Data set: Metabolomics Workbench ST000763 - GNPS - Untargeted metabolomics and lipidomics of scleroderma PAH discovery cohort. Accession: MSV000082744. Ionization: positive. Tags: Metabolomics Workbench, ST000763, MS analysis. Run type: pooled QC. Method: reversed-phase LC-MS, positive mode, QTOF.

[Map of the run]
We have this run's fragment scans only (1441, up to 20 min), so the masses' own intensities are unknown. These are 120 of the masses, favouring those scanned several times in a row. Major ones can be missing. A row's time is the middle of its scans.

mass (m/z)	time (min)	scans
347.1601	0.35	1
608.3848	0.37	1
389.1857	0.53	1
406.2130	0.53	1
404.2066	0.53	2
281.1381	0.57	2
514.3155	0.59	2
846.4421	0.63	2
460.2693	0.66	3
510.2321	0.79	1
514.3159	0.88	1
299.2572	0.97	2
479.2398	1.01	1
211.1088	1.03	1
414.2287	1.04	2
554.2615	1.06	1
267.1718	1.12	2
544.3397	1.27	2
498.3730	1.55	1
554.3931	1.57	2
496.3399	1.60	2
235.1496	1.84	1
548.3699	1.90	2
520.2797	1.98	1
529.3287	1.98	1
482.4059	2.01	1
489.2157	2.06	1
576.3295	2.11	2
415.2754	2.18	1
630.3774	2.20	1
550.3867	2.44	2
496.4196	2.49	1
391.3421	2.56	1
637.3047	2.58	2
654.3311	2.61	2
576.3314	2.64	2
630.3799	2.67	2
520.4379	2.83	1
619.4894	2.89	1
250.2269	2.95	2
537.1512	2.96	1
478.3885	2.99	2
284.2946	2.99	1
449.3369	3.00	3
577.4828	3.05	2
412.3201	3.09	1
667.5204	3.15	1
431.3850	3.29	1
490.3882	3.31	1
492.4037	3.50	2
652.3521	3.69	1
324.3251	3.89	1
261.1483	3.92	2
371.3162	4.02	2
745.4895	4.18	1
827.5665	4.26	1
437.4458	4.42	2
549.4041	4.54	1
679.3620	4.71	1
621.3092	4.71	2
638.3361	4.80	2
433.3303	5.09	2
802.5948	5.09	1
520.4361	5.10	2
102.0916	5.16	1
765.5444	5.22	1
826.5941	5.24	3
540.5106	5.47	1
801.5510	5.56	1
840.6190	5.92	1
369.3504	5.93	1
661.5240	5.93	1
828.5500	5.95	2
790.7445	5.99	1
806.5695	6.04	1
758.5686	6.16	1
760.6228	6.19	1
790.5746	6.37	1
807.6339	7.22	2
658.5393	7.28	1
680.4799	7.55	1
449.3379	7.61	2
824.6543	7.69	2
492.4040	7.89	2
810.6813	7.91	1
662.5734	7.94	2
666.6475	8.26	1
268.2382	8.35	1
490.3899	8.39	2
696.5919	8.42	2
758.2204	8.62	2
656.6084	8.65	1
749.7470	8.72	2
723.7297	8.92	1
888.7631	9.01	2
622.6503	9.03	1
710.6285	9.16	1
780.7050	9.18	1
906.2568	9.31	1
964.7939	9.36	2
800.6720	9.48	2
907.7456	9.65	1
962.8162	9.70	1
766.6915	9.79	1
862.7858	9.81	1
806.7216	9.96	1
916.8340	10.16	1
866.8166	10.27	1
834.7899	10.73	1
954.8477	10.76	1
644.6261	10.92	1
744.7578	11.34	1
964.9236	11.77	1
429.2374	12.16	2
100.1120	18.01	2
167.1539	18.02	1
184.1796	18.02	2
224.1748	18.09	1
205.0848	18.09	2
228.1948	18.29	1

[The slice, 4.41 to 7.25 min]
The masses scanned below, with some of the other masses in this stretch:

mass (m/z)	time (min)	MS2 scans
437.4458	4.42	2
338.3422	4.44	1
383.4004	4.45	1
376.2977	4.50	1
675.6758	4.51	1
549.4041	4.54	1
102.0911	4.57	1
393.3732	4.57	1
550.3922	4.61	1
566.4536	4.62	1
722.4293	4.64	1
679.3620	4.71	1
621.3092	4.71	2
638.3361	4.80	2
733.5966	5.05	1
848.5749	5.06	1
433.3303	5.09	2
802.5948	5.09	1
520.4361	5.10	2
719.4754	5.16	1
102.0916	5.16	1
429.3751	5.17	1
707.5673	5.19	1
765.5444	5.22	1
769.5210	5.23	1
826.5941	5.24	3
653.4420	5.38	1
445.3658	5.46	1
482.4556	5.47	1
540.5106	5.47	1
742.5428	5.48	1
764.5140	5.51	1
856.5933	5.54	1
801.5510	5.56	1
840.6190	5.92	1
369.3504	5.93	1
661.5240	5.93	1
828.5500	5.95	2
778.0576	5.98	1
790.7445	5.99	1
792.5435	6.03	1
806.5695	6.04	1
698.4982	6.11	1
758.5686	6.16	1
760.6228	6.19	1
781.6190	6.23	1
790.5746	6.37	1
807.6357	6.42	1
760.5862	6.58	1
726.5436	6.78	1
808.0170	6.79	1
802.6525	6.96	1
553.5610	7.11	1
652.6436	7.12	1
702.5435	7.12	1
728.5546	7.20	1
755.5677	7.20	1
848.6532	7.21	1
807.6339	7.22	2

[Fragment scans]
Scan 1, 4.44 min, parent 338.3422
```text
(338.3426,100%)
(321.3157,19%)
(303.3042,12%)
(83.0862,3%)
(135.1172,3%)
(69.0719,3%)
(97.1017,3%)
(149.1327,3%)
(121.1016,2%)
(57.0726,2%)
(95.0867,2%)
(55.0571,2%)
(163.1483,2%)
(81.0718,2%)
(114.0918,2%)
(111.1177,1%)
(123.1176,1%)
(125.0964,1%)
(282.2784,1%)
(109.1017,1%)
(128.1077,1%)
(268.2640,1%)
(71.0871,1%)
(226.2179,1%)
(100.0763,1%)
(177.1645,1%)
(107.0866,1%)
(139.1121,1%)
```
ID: C22H43NO, seen as [M+H]+: FA 22:1 amide. Belongs to fatty acid amide.
Fragment ions:
83.0862: C6H11+
95.0867: C7H11+
97.1017: C7H13+
100.0763: C5H10NO+
107.0866: C8H11+
109.1017: C8H13+
111.1177: C8H15+
114.0918: C6H12NO+
121.1016: C9H13+
123.1176: C9H15+
125.0964: C8H13O+
128.1077: C7H14NO+
135.1172: C10H15+
139.1121: C9H15O+
149.1327: C11H17+
163.1483: C12H19+
177.1645: C13H21+
226.2179: C14H28NO+
303.3042: C22H39+ (loss of H2O + NH3)
321.3157: C22H41O+ (loss of NH3)
338.3426: precursor

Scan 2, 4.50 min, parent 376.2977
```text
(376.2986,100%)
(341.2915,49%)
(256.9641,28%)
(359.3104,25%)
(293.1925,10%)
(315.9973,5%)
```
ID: Appears at about the same time as scan 1, and together they fit one molecule, C22H43NO, as [M+H]+ there and [M+K]+ here. So this ion is probably C22H43KNO+.

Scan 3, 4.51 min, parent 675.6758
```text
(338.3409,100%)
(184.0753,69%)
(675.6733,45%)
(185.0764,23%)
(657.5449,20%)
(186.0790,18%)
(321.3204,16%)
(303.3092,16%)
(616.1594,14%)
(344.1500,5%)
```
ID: Comes out with scan 1, and together they fit one molecule, C22H43NO, as [M+H]+ there and [2M+H]+ here. Going by this scan only: Possibly a dimer of the ion at 338.3409. Tentative formulas, best first: C44H87N2O2+ 0.57.

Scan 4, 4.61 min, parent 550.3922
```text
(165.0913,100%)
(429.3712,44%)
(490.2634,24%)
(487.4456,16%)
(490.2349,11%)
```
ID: Best ion formula, uncertain: C32H56NO4S+. (p = 0.87). Likely class: Prenol lipids.
Fragment ions:
165.0913: C10H13O2+
429.3712: C29H49O2+

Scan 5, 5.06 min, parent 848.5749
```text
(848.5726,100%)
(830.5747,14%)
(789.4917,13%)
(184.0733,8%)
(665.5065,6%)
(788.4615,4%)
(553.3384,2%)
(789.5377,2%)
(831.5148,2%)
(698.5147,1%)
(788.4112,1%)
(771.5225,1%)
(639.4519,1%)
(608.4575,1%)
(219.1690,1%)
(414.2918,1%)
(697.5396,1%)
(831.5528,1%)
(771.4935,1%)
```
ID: A weak lead: PC 38:4;O, C46H84NO9P, [M+Na]+. This ion alone may not settle the call. (p = 0.69).
Fragment ions:
789.5377: C44H79NaO8P+ (loss of C2H5NO)
830.5747: C46H82NNaO8P+ (loss of H2O)
831.5528: C46H81NaO9P+ (loss of NH3)
848.5726: precursor

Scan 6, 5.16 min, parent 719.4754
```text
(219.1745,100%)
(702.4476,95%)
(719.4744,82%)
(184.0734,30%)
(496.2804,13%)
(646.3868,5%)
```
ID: Tentative formulas, best first: C42H63N4O6+ 0.16; C40H68N2O7P+ 0.10. Precursor loses NH3 to 702.4476.

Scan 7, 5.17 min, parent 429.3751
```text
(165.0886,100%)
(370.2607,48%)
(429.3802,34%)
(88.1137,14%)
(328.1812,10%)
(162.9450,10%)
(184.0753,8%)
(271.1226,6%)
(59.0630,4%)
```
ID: Ion formula C29H49O2+; adduct and structure open. A better scan would help confirm this.

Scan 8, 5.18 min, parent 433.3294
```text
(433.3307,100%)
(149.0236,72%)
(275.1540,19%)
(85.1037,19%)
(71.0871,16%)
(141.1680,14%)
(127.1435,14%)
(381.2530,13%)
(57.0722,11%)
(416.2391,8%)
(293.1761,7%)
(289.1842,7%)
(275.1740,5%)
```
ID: Ion formula C27H45O4+; adduct and structure open. A better scan would help confirm this.

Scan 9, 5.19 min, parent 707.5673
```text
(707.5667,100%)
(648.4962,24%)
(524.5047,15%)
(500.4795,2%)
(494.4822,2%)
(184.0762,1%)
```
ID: Tentative formulas, best first: C38H80N2O7P+ 0.11. Precursor loses C3H9N to 648.4962.

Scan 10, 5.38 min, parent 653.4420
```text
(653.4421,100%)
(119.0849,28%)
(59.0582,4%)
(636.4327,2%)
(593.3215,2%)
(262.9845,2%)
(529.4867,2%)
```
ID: Best ion formula, uncertain: C40H61O7+. This ion alone may not settle the call. (p = 0.83).
Fragment ions:
119.0849: C9H11+
653.4421: precursor

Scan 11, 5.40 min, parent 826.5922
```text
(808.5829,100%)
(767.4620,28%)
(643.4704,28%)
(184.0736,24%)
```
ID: A weak lead: PC 38:4;O, C46H84NO9P, [M+H]+. A better scan would help confirm this. (p = 0.63).
Fragment ions:
184.0736: C5H15NO4P+
643.4704: C36H68O7P+
808.5829: C46H83NO8P+ (loss of H2O)

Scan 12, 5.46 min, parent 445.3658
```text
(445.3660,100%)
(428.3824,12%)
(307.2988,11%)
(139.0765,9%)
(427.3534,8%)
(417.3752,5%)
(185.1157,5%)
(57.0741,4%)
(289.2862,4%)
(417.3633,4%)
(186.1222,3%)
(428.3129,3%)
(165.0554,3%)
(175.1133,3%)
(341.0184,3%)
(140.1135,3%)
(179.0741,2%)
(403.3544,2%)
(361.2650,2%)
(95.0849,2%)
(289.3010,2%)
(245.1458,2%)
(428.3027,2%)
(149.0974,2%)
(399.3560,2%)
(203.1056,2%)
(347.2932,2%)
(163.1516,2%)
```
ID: Ion formula C29H49O3+; adduct and structure open. A better scan would help confirm this.

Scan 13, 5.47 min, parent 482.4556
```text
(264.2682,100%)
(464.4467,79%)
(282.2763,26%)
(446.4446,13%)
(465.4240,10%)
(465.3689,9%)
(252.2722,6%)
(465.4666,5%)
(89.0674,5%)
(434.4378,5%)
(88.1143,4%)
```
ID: A weak lead: Cer 30:1;O2, C30H59NO3, [M+H]+. A better scan would help confirm this. (p = 0.56).
Fragment ions:
264.2682: C18H34N+
434.4378: C29H56NO+ (loss of CH4O2)
464.4467: C30H58NO2+ (loss of H2O)

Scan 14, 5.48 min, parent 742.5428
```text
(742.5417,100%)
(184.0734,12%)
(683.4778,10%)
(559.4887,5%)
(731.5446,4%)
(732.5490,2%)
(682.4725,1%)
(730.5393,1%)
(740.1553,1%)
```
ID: Best ion formula, uncertain: C41H77NO8P+. A better scan would help confirm this.

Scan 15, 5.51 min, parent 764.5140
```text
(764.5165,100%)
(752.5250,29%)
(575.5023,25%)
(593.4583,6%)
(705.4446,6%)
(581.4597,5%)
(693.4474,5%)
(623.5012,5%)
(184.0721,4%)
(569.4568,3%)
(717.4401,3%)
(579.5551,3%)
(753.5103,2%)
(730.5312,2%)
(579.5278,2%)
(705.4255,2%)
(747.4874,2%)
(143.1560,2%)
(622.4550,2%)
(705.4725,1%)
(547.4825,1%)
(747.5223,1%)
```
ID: Best ion formula, uncertain: C41H76NNaO8P+. A better scan would help confirm this. (p = 0.79).
Fragment ions:
622.4550: C34H66NNaO5P+
623.5012: C39H68NaO4+
693.4474: C37H67NaO8P+ (loss of C4H9N)
705.4446: C38H67NaO8P+ (loss of C3H9N)
764.5165: precursor

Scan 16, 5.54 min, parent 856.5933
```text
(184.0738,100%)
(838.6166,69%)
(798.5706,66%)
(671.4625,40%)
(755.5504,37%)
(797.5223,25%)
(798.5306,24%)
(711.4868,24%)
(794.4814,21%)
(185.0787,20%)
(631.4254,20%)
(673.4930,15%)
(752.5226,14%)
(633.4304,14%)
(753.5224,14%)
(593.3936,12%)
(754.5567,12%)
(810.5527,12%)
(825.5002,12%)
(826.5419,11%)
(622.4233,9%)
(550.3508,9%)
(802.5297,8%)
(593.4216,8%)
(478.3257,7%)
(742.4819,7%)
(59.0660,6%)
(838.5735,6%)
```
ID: Precursor loses C2H6O to 810.5527, C3H9N to 797.5223.

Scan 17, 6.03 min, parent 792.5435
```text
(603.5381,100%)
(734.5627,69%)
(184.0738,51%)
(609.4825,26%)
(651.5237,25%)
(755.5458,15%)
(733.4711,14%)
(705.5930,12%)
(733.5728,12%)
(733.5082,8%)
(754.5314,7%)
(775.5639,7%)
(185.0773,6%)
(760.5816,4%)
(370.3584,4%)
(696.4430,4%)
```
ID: Precursor loses C3H9N to 733.4711, C2H8NO4P to 651.5237.

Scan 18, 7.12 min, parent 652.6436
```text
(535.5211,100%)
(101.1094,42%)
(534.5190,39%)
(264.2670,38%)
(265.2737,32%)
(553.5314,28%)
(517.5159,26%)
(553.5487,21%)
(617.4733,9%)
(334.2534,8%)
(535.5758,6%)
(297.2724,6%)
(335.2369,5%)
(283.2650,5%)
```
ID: Best ion formula, uncertain: C41H83N2O3+. The selected precursor is its M+1 isotope peak.

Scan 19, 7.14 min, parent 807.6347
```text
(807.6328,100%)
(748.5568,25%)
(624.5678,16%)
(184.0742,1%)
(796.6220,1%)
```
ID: Ion formula C45H89N2NaO6P+; adduct and structure open. A better scan would help confirm this.

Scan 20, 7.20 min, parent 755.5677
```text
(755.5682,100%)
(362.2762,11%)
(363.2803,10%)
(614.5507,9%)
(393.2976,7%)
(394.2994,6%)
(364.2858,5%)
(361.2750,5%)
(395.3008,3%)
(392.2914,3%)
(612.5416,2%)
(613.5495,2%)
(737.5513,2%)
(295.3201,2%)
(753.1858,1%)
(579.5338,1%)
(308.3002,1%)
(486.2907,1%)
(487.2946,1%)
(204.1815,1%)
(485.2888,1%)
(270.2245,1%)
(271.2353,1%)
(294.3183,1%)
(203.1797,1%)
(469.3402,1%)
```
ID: Tentative formulas, best first: C42H80N2O7P+ 0.11. Precursor loses C2H8NO4P to 614.5507.

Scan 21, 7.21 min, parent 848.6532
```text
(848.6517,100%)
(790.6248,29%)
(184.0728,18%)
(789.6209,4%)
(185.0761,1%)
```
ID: Best ion formula, uncertain: C48H92NNaO7P+. This ion alone may not settle the call. (p = 0.51)

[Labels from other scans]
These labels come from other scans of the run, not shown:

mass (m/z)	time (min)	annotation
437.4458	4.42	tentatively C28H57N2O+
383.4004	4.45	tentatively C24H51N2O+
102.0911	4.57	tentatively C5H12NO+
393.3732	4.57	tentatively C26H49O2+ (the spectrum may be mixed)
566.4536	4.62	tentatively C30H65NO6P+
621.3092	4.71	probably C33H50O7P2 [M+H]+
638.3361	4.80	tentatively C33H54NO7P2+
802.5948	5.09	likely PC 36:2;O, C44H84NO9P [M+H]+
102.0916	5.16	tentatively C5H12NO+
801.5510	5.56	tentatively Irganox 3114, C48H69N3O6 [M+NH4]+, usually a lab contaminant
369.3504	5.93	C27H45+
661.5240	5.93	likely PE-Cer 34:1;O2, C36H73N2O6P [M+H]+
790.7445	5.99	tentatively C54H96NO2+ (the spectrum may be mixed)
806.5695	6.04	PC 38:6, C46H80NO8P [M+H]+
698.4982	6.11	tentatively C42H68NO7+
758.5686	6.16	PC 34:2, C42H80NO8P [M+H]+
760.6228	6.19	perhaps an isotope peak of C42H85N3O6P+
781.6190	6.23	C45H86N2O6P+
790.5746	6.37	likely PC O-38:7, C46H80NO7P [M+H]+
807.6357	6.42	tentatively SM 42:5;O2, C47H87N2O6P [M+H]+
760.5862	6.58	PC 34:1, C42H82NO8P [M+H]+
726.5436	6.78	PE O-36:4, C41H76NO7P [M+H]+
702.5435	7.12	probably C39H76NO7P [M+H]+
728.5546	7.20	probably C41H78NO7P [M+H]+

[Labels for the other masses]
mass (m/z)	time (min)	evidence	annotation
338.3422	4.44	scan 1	putatively FA 22:1 amide, C22H43NO [M+H]+, usually a lab contaminant
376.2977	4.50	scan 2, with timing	probably [M+K]+ of the molecule that gives 338.3422 (putatively FA 22:1 amide), usually a lab contaminant
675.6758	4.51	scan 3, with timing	probably [2M+H]+ of the molecule that gives 338.3422 (putatively FA 22:1 amide), usually a lab contaminant
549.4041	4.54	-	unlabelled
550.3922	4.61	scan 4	tentatively C32H56NO4S+
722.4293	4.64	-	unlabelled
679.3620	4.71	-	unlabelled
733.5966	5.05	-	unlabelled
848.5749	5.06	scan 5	tentatively PC 38:4;O, C46H84NO9P [M+Na]+
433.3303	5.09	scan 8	probably C27H45O4+
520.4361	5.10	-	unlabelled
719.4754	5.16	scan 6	unlabelled
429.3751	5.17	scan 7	probably C29H49O2+
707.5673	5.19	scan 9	unlabelled
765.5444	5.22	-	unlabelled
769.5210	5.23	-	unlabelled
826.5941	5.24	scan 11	tentatively PC 38:4;O, C46H84NO9P [M+H]+
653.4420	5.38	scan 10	tentatively C40H61O7+
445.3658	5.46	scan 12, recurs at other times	probably C29H49O3+ (perhaps background, or a peak's tail)
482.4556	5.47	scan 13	tentatively Cer 30:1;O2, C30H59NO3 [M+H]+
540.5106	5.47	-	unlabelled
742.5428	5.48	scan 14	tentatively C41H77NO8P+
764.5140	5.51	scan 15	tentatively C41H76NNaO8P+
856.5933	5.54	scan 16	unlabelled
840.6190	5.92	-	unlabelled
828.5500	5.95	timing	probably [M+Na]+ of the molecule that gives 806.5695 (PC 38:6)
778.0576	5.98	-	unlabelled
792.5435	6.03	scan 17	unlabelled
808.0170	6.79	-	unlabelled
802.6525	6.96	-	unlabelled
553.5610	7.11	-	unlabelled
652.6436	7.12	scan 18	perhaps an isotope peak of C41H83N2O3+
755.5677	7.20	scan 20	unlabelled
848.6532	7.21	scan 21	tentatively C48H92NNaO7P+
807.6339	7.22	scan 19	probably C45H89N2NaO6P+

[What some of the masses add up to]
- At 4.44 min, 3 masses probably come from one molecule, putatively FA 22:1 amide (C22H43NO), usually a lab contaminant: 338.3422 [M+H]+, 376.2977 [M+K]+ and 675.6758 [2M+H]+.
- At 6.04 min, 2 masses probably come from one molecule, PC 38:6 (C46H80NO8P): 806.5695 [M+H]+ and 828.5500 [M+Na]+.